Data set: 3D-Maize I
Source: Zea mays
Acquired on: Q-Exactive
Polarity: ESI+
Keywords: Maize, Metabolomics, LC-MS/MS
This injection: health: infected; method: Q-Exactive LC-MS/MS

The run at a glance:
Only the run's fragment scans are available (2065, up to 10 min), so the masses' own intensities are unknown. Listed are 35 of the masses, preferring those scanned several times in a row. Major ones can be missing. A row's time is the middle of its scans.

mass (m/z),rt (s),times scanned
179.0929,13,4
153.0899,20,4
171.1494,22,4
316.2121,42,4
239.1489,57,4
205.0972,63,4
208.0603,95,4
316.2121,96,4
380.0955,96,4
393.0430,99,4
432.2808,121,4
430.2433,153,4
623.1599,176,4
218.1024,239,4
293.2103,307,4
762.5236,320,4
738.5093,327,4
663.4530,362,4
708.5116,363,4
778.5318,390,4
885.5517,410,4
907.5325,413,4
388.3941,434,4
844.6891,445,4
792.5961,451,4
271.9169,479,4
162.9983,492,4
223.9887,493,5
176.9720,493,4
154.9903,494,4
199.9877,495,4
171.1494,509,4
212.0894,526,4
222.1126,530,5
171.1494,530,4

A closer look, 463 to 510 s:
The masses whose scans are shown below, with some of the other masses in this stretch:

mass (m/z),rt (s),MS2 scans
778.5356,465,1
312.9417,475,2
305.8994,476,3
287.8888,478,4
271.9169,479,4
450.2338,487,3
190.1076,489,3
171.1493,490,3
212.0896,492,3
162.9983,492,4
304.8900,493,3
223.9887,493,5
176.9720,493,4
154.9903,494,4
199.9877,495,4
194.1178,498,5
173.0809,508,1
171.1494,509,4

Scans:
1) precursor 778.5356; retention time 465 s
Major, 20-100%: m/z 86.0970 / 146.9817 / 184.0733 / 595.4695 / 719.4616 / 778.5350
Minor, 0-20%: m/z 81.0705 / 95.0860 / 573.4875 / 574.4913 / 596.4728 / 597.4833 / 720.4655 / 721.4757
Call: The ion is C42H78NNaO8P+. Estimated probability 0.97.
Annotated peaks:
81.0705 C6H9+
86.0970 C5H12N+
95.0860 C7H11+
146.9817 C2H5NaO4P+
719.4616 C39H69NaO8P+ loss of C3H9N
721.4757 C39H71NaO8P+ loss of C3H7N
778.5350 precursor

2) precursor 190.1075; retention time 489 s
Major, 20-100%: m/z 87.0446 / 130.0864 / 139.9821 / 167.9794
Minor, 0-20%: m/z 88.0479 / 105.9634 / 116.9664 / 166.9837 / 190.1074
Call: The ion is C8H16NO4+. Estimated probability 1.00.
Annotated peaks:
87.0446 C4H7O2+ loss of C4H9NO2
130.0864 C6H12NO2+ loss of C2H4O2
190.1074 precursor

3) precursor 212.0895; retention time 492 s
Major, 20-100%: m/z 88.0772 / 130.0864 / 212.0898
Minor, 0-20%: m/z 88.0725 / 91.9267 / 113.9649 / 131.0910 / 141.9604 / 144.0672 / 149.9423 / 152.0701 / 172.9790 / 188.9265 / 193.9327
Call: Ion C8H15NNaO4+, likely [M+Na]+ of C8H15NO4; structure open. Estimated probability 0.91.
Structure candidates for C8H15NO4 [M+Na]+, most likely first:
CC(=O)OCCN(CCO)C(C)=O (in silico) 0.12
2-(2-acetyloxyethylamino)ethyl acetate, CC(=O)OCCNCCOC(C)=O 0.06
something else 0.82
Annotated peaks:
130.0864 C6H12NO2+ loss of C2H3NaO2
152.0701 C8H10NO2+
212.0898 precursor

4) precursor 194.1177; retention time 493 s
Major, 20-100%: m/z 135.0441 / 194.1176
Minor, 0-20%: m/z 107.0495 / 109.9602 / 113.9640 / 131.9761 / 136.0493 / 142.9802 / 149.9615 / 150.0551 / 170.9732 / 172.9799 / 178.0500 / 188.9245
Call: The ion is C11H16NO2+. Estimated probability 0.98.
Annotated peaks:
107.0495 C7H7O+ loss of C4H9NO
135.0441 C8H7O2+ loss of C3H9N
150.0551 C8H8NO2+ loss of C3H8
194.1176 precursor

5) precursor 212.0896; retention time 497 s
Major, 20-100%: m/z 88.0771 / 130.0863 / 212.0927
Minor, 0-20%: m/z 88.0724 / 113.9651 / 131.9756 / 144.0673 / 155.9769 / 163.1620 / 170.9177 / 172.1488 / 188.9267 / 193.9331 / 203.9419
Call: Ion C8H15NNaO4+, likely [M+Na]+ of C8H15NO4; structure open. Estimated probability 0.90. Class: Carboxylic acids and derivatives.
Structure candidates for C8H15NO4 [M+Na]+, most likely first:
CC(=O)OCCN(CCO)C(C)=O (in silico) 0.12
2-(2-acetyloxyethylamino)ethyl acetate, CC(=O)OCCNCCOC(C)=O 0.06
something else 0.82
Annotated peaks:
130.0863 C6H12NO2+ loss of C2H3NaO2

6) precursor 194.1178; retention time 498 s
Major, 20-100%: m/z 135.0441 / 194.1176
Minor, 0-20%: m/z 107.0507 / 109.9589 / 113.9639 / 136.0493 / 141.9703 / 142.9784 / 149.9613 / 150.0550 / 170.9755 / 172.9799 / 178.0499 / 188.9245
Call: The ion is C11H16NO2+. Estimated probability 0.98.
Annotated peaks:
135.0441 C8H7O2+ loss of C3H9N
150.0550 C8H8NO2+ loss of C3H8
194.1176 precursor

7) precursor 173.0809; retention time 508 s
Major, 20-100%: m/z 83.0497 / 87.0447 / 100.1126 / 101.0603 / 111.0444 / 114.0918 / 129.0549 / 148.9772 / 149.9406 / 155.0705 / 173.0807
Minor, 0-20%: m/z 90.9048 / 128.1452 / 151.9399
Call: The ion is C8H13O4+. Estimated probability 0.99.
Annotated peaks:
83.0497 C5H7O+ loss of C3H6O3
87.0447 C4H7O2+ loss of C4H6O2
101.0603 C5H9O2+ loss of C3H4O2
111.0444 C6H7O2+ loss of C2H6O2
129.0549 C6H9O3+ loss of C2H4O
155.0705 C8H11O3+ loss of H2O
173.0807 precursor

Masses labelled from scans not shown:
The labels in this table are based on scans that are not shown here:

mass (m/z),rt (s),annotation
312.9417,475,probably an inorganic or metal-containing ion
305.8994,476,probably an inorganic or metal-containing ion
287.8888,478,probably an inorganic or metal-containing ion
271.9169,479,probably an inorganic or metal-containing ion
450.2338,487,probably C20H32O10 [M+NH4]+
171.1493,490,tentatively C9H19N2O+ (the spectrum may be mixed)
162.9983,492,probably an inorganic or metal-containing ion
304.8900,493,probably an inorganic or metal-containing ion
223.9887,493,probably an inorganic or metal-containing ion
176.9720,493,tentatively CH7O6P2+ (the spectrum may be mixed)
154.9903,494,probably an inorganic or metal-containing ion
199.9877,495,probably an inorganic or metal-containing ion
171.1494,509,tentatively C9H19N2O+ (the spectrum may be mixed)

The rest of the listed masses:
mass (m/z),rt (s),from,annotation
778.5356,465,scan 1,C42H78NNaO8P+
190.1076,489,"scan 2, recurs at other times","C8H16NO4+ (perhaps background, or a peak's tail)"
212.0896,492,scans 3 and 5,probably C8H15NO4 [M+Na]+
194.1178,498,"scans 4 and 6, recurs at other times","C11H16NO2+ (perhaps background, or a peak's tail)"
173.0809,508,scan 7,C8H13O4+